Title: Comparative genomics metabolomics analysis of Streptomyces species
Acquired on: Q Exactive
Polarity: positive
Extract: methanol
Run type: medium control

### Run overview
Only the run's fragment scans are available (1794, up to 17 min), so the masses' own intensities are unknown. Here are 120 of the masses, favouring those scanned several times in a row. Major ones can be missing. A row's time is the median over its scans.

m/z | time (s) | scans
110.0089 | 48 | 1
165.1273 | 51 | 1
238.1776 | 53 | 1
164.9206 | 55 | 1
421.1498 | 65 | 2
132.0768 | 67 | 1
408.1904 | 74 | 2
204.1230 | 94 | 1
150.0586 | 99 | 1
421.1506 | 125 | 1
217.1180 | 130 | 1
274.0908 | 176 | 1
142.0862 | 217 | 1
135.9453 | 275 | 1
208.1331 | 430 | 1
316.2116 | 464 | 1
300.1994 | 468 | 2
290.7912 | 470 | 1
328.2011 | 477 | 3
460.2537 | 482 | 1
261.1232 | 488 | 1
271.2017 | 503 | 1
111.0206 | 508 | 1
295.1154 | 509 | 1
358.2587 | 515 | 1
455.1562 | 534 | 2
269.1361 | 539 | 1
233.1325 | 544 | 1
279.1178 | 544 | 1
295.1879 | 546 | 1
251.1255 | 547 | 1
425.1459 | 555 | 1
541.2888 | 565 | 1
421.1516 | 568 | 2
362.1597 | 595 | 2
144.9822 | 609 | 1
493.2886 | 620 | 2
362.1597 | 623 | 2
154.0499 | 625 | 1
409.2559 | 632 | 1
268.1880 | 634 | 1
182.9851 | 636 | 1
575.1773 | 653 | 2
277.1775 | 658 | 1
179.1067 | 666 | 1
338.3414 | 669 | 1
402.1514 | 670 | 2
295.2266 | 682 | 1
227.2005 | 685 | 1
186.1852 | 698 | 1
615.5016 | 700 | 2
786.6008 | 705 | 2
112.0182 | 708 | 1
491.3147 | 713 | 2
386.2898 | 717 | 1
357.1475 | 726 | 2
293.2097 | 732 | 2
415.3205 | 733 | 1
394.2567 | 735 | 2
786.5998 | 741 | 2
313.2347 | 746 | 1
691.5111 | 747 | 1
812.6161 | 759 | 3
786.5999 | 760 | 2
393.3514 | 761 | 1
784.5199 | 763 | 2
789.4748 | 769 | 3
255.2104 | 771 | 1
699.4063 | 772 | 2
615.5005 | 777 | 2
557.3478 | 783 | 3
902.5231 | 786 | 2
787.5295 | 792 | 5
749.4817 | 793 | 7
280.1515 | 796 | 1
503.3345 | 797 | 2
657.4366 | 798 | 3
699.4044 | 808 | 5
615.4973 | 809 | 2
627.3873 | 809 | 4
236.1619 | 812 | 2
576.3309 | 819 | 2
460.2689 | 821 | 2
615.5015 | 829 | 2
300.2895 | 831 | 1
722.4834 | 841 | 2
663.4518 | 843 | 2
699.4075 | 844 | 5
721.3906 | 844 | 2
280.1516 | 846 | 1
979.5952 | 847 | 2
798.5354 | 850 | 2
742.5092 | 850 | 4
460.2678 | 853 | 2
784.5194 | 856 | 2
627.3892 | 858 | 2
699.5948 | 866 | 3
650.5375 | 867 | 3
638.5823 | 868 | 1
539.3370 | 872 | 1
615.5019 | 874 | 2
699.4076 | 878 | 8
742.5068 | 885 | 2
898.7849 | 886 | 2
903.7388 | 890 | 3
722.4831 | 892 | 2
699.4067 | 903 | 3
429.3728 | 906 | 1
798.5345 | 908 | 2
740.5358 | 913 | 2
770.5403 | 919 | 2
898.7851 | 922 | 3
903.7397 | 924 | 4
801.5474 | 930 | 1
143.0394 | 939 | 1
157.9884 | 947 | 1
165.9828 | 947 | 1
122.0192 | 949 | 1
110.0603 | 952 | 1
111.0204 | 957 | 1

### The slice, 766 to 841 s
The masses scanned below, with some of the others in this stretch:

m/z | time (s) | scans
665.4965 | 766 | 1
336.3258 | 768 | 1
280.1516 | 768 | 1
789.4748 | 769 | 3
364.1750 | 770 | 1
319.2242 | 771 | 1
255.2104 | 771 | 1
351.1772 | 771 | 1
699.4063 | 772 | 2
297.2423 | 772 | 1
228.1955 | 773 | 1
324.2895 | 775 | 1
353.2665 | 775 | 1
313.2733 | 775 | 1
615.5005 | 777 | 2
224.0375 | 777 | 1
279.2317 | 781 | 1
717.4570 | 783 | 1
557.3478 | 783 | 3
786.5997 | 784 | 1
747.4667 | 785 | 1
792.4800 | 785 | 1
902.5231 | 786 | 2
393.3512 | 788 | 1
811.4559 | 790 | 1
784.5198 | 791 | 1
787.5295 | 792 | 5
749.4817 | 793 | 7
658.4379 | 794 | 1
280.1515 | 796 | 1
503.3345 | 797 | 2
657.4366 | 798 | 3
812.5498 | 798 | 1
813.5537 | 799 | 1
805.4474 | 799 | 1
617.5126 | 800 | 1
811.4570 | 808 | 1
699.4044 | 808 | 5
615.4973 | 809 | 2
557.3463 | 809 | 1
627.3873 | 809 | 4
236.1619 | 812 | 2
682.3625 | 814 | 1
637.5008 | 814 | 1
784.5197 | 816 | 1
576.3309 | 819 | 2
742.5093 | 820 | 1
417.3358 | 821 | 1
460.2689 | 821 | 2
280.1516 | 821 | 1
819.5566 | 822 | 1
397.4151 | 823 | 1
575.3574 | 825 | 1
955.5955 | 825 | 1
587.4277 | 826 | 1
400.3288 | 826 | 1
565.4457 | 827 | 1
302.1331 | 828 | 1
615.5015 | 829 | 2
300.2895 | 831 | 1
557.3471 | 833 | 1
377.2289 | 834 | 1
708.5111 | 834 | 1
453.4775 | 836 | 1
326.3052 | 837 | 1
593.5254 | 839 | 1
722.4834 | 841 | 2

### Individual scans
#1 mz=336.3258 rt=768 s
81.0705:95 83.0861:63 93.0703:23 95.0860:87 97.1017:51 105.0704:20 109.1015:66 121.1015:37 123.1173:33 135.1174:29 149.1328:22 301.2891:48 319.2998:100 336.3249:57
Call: Likely formula C22H41NO ([M+H]+, ion C22H42NO+).
Peak formulas, by exact mass:
  336.3249 C22H42NO+ (precursor)
  319.2998 C22H39O+ loss of NH3
  301.2891 C22H37+ loss of H2O + NH3
  149.1328 C11H17+
  135.1174 C10H15+
  123.1173 C9H15+
  121.1015 C9H13+
  109.1015 C8H13+
  105.0704 C8H9+
  97.1017 C7H13+
  95.0860 C7H11+
  93.0703 C7H9+
  83.0861 C6H11+
  81.0705 C6H9+

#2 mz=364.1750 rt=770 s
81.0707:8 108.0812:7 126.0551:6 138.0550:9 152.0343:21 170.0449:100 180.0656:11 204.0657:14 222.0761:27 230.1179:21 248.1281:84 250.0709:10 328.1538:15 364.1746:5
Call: Likely formula C19H25NO6 ([M+H]+, ion C19H26NO6+).
Peak formulas, by exact mass:
  364.1746 C19H26NO6+ (precursor)
  250.0709 C12H12NO5+
  248.1281 C14H18NO3+
  230.1179 C14H16NO2+
  222.0761 C11H12NO4+
  204.0657 C11H10NO3+
  180.0656 C9H10NO3+
  170.0449 C7H8NO4+
  152.0343 C7H6NO3+
  138.0550 C7H8NO2+
  126.0551 C6H8NO2+
  108.0812 C7H10N+
  81.0707 C6H9+

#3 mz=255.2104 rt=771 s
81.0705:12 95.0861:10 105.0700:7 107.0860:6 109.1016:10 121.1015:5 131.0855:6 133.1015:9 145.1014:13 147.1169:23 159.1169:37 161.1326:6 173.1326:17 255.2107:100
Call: Ion formula C19H27+; adduct and structure open.
Possible structures for C19H30O2 [M+H-2H2O]+ (probability):
  0.10 CC12C=CCC1C1C(O)CC3CC(O)CCC3(C)C1CC2
  0.90 none of these
Peak formulas, by exact mass:
  255.2107 C19H27+ (precursor)
  173.1326 C13H17+ loss of C6H10
  161.1326 C12H17+ loss of C7H10
  159.1169 C12H15+ loss of C7H12
  147.1169 C11H15+
  145.1014 C11H13+
  133.1015 C10H13+
  131.0855 C10H11+
  121.1015 C9H13+
  109.1016 C8H13+
  107.0860 C8H11+
  105.0700 C8H9+
  95.0861 C7H11+
  81.0705 C6H9+

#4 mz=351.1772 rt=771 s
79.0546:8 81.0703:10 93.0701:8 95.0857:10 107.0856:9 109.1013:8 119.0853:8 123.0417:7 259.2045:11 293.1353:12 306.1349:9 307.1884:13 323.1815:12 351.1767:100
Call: Precursor loses CO2 to 307.1884. By mass alone: 119.0853 C9H11+, 109.1013 C8H13+, 107.0856 C8H11+, 95.0857 C7H11+, 93.0701 C7H9+, 81.0703 C6H9+, 79.0546 C6H7+. No formula scored well. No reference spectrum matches.

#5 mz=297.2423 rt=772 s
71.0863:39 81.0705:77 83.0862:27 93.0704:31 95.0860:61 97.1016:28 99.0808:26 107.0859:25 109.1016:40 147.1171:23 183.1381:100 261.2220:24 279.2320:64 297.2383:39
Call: Ion formula C18H33O3+; adduct and structure open.
Peak formulas, by exact mass:
  279.2320 C18H31O2+ loss of H2O
  261.2220 C18H29O+ loss of 2 H2O
  183.1381 C11H19O2+
  147.1171 C11H15+
  109.1016 C8H13+
  107.0859 C8H11+
  99.0808 C6H11O+
  97.1016 C7H13+
  95.0860 C7H11+
  93.0704 C7H9+
  83.0862 C6H11+
  81.0705 C6H9+
  71.0863 C5H11+

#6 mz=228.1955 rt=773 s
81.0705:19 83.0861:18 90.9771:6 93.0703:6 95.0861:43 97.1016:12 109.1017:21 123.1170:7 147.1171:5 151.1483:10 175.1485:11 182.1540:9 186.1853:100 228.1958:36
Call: Likely formula C13H25NO2 ([M+H]+, ion C13H26NO2+).
Possible structures for C13H25NO2 [M+H]+ (probability):
  0.14 N-(9-methyl-8-oxodecyl)acetamide, CC(=O)NCCCCCCCC(=O)C(C)C
  0.13 N-(10-oxoundecyl)acetamide, CC(=O)CCCCCCCCCNC(C)=O
  0.12 CCCC(O)CC1CCCC(CC(C)=O)N1
  0.04 N-(8-oxoundecyl)acetamide, CCCC(=O)CCCCCCCNC(C)=O
  0.57 none of these
Peak formulas, by exact mass:
  228.1958 C13H26NO2+ (precursor)
  186.1853 C11H24NO+ loss of C2H2O
  182.1540 C11H20NO+ loss of C2H6O
  175.1485 C13H19+ loss of 2 H2O + NH3
  151.1483 C11H19+ loss of C2H7NO2
  147.1171 C11H15+
  123.1170 C9H15+
  109.1017 C8H13+
  97.1016 C7H13+
  95.0861 C7H11+
  93.0703 C7H9+
  83.0861 C6H11+
  81.0705 C6H9+

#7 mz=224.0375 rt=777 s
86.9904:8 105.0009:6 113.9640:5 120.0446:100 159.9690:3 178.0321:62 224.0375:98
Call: [M+H]+ of Dihydroaeruginoic acid (C10H9NO3S); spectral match. O=C(O)C1CSC(c2ccccc2O)=N1.
Peak formulas, by exact mass:
  224.0375 C10H10NO3S+ (precursor)
  178.0321 C9H8NOS+ loss of CH2O2
  120.0446 C7H6NO+
  105.0009 C3H5O2S+
  86.9904 C3H3OS+

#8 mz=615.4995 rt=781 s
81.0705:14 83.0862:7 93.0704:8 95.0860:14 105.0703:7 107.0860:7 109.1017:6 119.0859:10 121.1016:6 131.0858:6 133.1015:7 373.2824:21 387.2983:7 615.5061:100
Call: By mass alone: 133.1015 C10H13+, 131.0858 C10H11+, 121.1016 C9H13+, 119.0859 C9H11+, 109.1017 C8H13+, 107.0860 C8H11+, 105.0703 C8H9+, 95.0860 C7H11+, 93.0704 C7H9+. No formula scored well. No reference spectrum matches.

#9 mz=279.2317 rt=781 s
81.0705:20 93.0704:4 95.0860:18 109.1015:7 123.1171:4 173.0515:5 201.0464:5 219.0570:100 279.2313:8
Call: Ion formula C18H31O2+; adduct and structure open.

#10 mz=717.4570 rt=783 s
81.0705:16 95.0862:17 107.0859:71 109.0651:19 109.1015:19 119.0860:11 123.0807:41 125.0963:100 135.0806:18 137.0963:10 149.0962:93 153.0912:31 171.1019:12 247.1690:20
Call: Ion formula C41H65O10+; adduct and structure open.
Peak formulas, by exact mass:
  247.1690 C16H23O2+
  171.1019 C9H15O3+
  153.0912 C9H13O2+
  149.0962 C10H13O+
  137.0963 C9H13O+
  135.0806 C9H11O+
  125.0963 C8H13O+
  123.0807 C8H11O+
  119.0860 C9H11+
  109.1015 C8H13+
  109.0651 C7H9O+
  107.0859 C8H11+
  95.0862 C7H11+
  81.0705 C6H9+

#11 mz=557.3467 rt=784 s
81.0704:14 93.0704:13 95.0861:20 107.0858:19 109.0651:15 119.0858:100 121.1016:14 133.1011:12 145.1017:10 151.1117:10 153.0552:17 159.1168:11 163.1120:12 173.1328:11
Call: Ion formula C33H49O7+; adduct and structure open.
Peak formulas, by exact mass:
  173.1328 C13H17+
  163.1120 C11H15O+
  159.1168 C12H15+
  153.0552 C8H9O3+
  151.1117 C10H15O+
  145.1017 C11H13+
  133.1011 C10H13+
  121.1016 C9H13+
  119.0858 C9H11+
  109.0651 C7H9O+
  107.0858 C8H11+
  95.0861 C7H11+
  93.0704 C7H9+
  81.0704 C6H9+

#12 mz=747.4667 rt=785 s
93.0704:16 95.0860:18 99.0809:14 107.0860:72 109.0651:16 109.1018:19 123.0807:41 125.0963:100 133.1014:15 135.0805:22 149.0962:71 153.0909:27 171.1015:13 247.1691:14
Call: Tentative composition C42H67O11+. A better scan would help confirm this.
Peak formulas, by exact mass:
  247.1691 C16H23O2+
  171.1015 C9H15O3+
  153.0909 C9H13O2+
  149.0962 C10H13O+
  135.0805 C9H11O+
  133.1014 C10H13+
  125.0963 C8H13O+
  123.0807 C8H11O+
  109.1018 C8H13+
  109.0651 C7H9O+
  107.0860 C8H11+
  99.0809 C6H11O+
  95.0860 C7H11+
  93.0704 C7H9+

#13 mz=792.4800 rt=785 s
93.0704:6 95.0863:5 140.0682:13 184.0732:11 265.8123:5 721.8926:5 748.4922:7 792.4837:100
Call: Tentative composition C43H71NO10P+.
Peak formulas, by exact mass:
  792.4837 C43H71NO10P+ (precursor)
  748.4922 C42H71NO8P+ loss of CO2
  184.0732 C5H15NO4P+
  95.0863 C7H11+
  93.0704 C7H9+

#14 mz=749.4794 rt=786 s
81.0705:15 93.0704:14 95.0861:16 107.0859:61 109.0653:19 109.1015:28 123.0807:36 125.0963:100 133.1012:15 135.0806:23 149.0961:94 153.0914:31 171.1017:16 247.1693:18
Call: Ion formula C42H69O11+; adduct and structure open.
Peak formulas, by exact mass:
  247.1693 C16H23O2+
  171.1017 C9H15O3+
  153.0914 C9H13O2+
  149.0961 C10H13O+
  135.0806 C9H11O+
  133.1012 C10H13+
  125.0963 C8H13O+
  123.0807 C8H11O+
  109.1015 C8H13+
  109.0653 C7H9O+
  107.0859 C8H11+
  95.0861 C7H11+
  93.0704 C7H9+
  81.0705 C6H9+

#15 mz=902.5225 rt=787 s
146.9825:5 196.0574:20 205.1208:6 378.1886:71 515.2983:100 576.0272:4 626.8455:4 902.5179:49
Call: Likely formula C47H77NO14 ([M+Na]+, ion C47H77NNaO14+).
Peak formulas, by exact mass:
  902.5179 C47H77NNaO14+ (precursor)
  515.2983 C28H44NaO7+
  378.1886 C18H29NNaO6+
  205.1208 C11H18NaO2+

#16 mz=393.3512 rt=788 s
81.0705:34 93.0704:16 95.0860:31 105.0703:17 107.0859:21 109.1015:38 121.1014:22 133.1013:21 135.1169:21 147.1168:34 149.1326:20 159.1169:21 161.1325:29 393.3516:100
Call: Tentative composition C29H45+.
Peak formulas, by exact mass:
  393.3516 C29H45+ (precursor)
  161.1325 C12H17+
  159.1169 C12H15+
  149.1326 C11H17+
  147.1168 C11H15+
  135.1169 C10H15+
  133.1013 C10H13+
  121.1014 C9H13+
  109.1015 C8H13+
  107.0859 C8H11+
  105.0703 C8H9+
  95.0860 C7H11+
  93.0704 C7H9+
  81.0705 C6H9+

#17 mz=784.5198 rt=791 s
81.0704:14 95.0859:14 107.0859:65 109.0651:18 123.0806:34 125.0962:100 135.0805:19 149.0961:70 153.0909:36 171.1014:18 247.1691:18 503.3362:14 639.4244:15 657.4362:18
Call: [M+NH4]+ of C42H70O12; a weak lead is COC1CC(CC2CCC(C)C(C(C)C(=O)O)O2)OC2(OC(C)(C3CCC(C)(C4OC(C5OC(O)(COC(C)=O)C(C)CC5C)CC4C)O3)CC2C)C1C or something close to it.
Possible structures for C42H70O12 [M+NH4]+ (probability):
  0.39 COC1CC(CC2CCC(C)C(C(C)C(=O)O)O2)OC2(OC(C)(C3CCC(C)(C4OC(C5OC(O)(COC(C)=O)C(C)CC5C)CC4C)O3)CC2C)C1C
  0.61 none of these
Peak formulas, by exact mass:
  657.4362 C39H61O8+
  247.1691 C16H23O2+
  171.1014 C9H15O3+
  153.0909 C9H13O2+
  149.0961 C10H13O+
  135.0805 C9H11O+
  125.0962 C8H13O+
  123.0806 C8H11O+
  109.0651 C7H9O+
  107.0859 C8H11+
  95.0859 C7H11+
  81.0704 C6H9+

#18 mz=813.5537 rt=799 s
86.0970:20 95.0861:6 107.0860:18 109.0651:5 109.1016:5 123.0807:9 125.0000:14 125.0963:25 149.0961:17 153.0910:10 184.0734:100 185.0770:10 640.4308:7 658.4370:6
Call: By mass alone: 149.0961 C10H13O+, 125.0963 C8H13O+, 123.0807 C8H11O+, 109.1016 C8H13+, 109.0651 C7H9O+, 107.0860 C8H11+, 95.0861 C7H11+, 86.0970 C5H12N+. No formula scored well. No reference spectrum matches.

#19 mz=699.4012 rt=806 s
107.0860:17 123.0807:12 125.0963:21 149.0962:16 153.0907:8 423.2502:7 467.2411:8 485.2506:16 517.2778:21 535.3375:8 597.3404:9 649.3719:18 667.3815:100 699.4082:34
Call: By mass alone: 149.0962 C10H13O+, 125.0963 C8H13O+, 123.0807 C8H11O+, 107.0860 C8H11+. No formula scored well. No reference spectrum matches.

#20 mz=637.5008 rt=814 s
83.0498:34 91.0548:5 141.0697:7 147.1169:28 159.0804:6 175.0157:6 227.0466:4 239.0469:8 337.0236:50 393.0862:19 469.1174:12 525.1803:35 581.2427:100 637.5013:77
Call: By mass alone: 159.0804 C11H11O+, 147.1169 C11H15+, 141.0697 C11H9+, 83.0498 C5H7O+. No formula scored well. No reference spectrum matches.

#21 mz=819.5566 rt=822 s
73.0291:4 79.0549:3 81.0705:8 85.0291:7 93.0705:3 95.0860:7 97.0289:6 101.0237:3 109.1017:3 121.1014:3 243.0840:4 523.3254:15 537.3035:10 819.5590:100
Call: By mass alone: 121.1014 C9H13+, 109.1017 C8H13+, 101.0237 C4H5O3+, 97.0289 C5H5O2+, 95.0860 C7H11+, 93.0705 C7H9+, 85.0291 C4H5O2+, 81.0705 C6H9+. No formula scored well. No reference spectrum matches.

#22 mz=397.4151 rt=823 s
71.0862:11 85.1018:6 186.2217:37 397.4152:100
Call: Likely formula C25H52N2O ([M+H]+, ion C25H53N2O+).
Possible structures for C25H52N2O [M+H]+ (probability):
  0.49 1,3-didodecylurea, CCCCCCCCCCCCNC(=O)NCCCCCCCCCCCC
  0.51 none of these
Peak formulas, by exact mass:
  397.4152 C25H53N2O+ (precursor)
  186.2217 C12H28N+
  85.1018 C6H13+
  71.0862 C5H11+

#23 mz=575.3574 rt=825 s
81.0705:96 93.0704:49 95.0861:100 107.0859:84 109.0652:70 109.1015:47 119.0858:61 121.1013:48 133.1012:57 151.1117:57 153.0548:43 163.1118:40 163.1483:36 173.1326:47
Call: Likely formula C33H50O8 ([M+H]+, ion C33H51O8+).
Peak formulas, by exact mass:
  173.1326 C13H17+
  163.1483 C12H19+
  163.1118 C11H15O+
  153.0548 C8H9O3+
  151.1117 C10H15O+
  133.1012 C10H13+
  121.1013 C9H13+
  119.0858 C9H11+
  109.1015 C8H13+
  109.0652 C7H9O+
  107.0859 C8H11+
  95.0861 C7H11+
  93.0704 C7H9+
  81.0705 C6H9+

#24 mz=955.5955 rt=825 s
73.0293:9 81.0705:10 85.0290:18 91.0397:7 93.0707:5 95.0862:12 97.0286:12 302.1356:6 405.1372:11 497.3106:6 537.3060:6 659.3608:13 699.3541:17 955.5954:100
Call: By mass alone: 97.0286 C5H5O2+, 85.0290 C4H5O2+, 81.0705 C6H9+. No formula scored well. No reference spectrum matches.

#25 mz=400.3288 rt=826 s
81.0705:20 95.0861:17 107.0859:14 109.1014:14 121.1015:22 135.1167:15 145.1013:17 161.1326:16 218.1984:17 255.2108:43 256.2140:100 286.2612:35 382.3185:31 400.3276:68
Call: Likely formula C27H42O2 ([M+H]+, ion C27H43O2+). The selected precursor is its M+1 isotope peak.

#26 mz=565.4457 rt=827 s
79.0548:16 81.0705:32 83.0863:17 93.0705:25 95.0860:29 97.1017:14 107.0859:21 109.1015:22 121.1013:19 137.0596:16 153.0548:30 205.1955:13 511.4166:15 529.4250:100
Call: Likely formula C34H60O6 ([M+H]+, ion C34H61O6+).
Peak formulas, by exact mass:
  529.4250 C34H57O4+ loss of 2 H2O
  511.4166 C34H55O3+ loss of 3 H2O
  205.1955 C15H25+
  153.0548 C8H9O3+
  137.0596 C8H9O2+
  121.1013 C9H13+
  109.1015 C8H13+
  107.0859 C8H11+
  97.1017 C7H13+
  95.0860 C7H11+
  93.0705 C7H9+
  83.0863 C6H11+
  81.0705 C6H9+
  79.0548 C6H7+

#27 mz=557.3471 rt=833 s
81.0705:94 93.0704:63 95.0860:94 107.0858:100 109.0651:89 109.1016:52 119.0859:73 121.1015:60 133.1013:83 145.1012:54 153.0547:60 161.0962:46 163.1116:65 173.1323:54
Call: Level 3: related to the [M+H]+ ion of 11-Keto-beta-boswellic acid, CC1CCC2(C)CCC3(C)C(=CC(=O)C4C5(C)CCC(O)C(C)(C(=O)O)C5CCC43C)C2C1C, with +C3H2O3 (+86.0004 Da). That gives C33H48O7 ([M+H]+). The scaffold is a hypothesis.
Peak formulas, by exact mass:
  173.1323 C13H17+
  163.1116 C11H15O+
  161.0962 C11H13O+
  153.0547 C8H9O3+
  145.1012 C11H13+
  133.1013 C10H13+
  121.1015 C9H13+
  119.0859 C9H11+
  109.1016 C8H13+
  109.0651 C7H9O+
  107.0858 C8H11+
  95.0860 C7H11+
  93.0704 C7H9+
  81.0705 C6H9+

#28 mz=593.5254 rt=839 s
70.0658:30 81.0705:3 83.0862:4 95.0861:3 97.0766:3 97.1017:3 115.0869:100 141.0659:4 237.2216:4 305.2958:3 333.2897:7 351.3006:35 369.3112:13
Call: Tentative composition C36H69N2O4+. This ion alone may not settle the call.
Peak formulas, by exact mass:
  369.3112 C21H41N2O3+
  351.3006 C21H39N2O2+
  141.0659 C6H9N2O2+
  115.0869 C5H11N2O+
  70.0658 C4H8N+

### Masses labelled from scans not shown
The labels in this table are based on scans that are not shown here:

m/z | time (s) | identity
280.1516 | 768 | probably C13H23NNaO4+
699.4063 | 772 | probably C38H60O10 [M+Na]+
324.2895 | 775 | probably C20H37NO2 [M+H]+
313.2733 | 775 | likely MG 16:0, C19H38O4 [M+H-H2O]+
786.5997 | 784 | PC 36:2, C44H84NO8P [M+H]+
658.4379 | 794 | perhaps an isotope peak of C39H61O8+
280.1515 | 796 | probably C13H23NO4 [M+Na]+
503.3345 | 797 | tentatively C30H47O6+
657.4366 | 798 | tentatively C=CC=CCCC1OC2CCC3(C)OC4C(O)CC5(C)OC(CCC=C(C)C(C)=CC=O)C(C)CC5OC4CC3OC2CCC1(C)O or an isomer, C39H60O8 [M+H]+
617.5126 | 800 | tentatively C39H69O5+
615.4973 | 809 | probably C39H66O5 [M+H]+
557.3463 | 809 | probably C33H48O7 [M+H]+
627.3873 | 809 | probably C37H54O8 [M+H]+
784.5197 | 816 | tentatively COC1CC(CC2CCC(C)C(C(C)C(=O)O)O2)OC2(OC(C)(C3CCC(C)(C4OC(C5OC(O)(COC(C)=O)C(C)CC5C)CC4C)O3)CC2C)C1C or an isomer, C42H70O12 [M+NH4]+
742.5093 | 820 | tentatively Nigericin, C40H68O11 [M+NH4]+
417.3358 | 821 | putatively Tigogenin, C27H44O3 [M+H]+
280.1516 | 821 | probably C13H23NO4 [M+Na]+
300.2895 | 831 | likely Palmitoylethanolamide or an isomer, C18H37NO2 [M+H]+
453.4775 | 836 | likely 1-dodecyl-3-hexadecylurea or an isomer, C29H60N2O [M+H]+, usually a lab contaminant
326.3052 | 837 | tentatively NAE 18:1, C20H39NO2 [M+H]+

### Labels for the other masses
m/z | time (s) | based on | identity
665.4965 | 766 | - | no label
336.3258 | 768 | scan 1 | probably C22H41NO [M+H]+
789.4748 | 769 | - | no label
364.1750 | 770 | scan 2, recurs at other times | probably C19H25NO6 [M+H]+ (perhaps background, or a peak's tail)
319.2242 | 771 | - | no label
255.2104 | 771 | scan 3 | C19H27+
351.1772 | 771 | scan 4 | no label
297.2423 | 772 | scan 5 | C18H33O3+
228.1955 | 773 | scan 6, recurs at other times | probably C13H25NO2 [M+H]+ (perhaps background, or a peak's tail)
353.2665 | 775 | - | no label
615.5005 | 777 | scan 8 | no label
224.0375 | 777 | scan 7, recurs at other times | putatively Dihydroaeruginoic acid, C10H9NO3S [M+H]+ (perhaps background, or a peak's tail)
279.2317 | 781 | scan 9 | probably C18H31O2+
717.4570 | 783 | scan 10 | C41H65O10+
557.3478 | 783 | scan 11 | C33H49O7+
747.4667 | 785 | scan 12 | tentatively C42H67O11+
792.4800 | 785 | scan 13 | tentatively C43H71NO10P+
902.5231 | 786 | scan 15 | probably C47H77NO14 [M+Na]+
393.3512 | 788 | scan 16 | tentatively C29H45+
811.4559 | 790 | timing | probably [M+2Na-H]+ of the molecule that gives 784.5198 (C42H70O12)
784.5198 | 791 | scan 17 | tentatively COC1CC(CC2CCC(C)C(C(C)C(=O)O)O2)OC2(OC(C)(C3CCC(C)(C4OC(C5OC(O)(COC(C)=O)C(C)CC5C)CC4C)O3)CC2C)C1C or an isomer, C42H70O12 [M+NH4]+
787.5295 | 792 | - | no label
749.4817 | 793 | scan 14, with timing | probably [M+H-H2O]+ of the molecule that gives 784.5198 (C42H70O12)
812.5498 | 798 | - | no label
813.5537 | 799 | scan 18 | no label
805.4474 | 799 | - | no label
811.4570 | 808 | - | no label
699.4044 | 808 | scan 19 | no label
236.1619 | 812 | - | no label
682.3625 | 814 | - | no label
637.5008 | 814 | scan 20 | no label
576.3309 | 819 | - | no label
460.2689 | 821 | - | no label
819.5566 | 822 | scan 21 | no label
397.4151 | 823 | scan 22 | probably C25H52N2O [M+H]+
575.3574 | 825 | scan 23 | probably C33H50O8 [M+H]+
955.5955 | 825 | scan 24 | no label
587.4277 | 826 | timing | probably [M+Na]+ of the molecule that gives 565.4457 (C34H60O6)
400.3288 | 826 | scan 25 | perhaps an isotope peak of C27H43O2+
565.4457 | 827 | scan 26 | probably C34H60O6 [M+H]+
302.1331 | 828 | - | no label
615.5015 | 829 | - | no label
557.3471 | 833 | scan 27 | probably C33H48O7 [M+H]+
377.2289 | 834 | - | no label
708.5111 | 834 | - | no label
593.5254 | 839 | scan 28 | tentatively C36H69N2O4+
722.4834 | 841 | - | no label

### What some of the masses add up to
- At 791 s, 3 masses probably come from one molecule, tentatively COC1CC(CC2CCC(C)C(C(C)C(=O)O)O2)OC2(OC(C)(C3CCC(C)(C4OC(C5OC(O)(COC(C)=O)C(C)CC5C)CC4C)O3)CC2C)C1C or an isomer (C42H70O12): 784.5198 [M+NH4]+, 749.4817 [M+H-H2O]+ and 811.4559 [M+2Na-H]+.
- At 827 s, 2 masses probably come from one molecule, C34H60O6: 565.4457 [M+H]+ and 587.4277 [M+Na]+.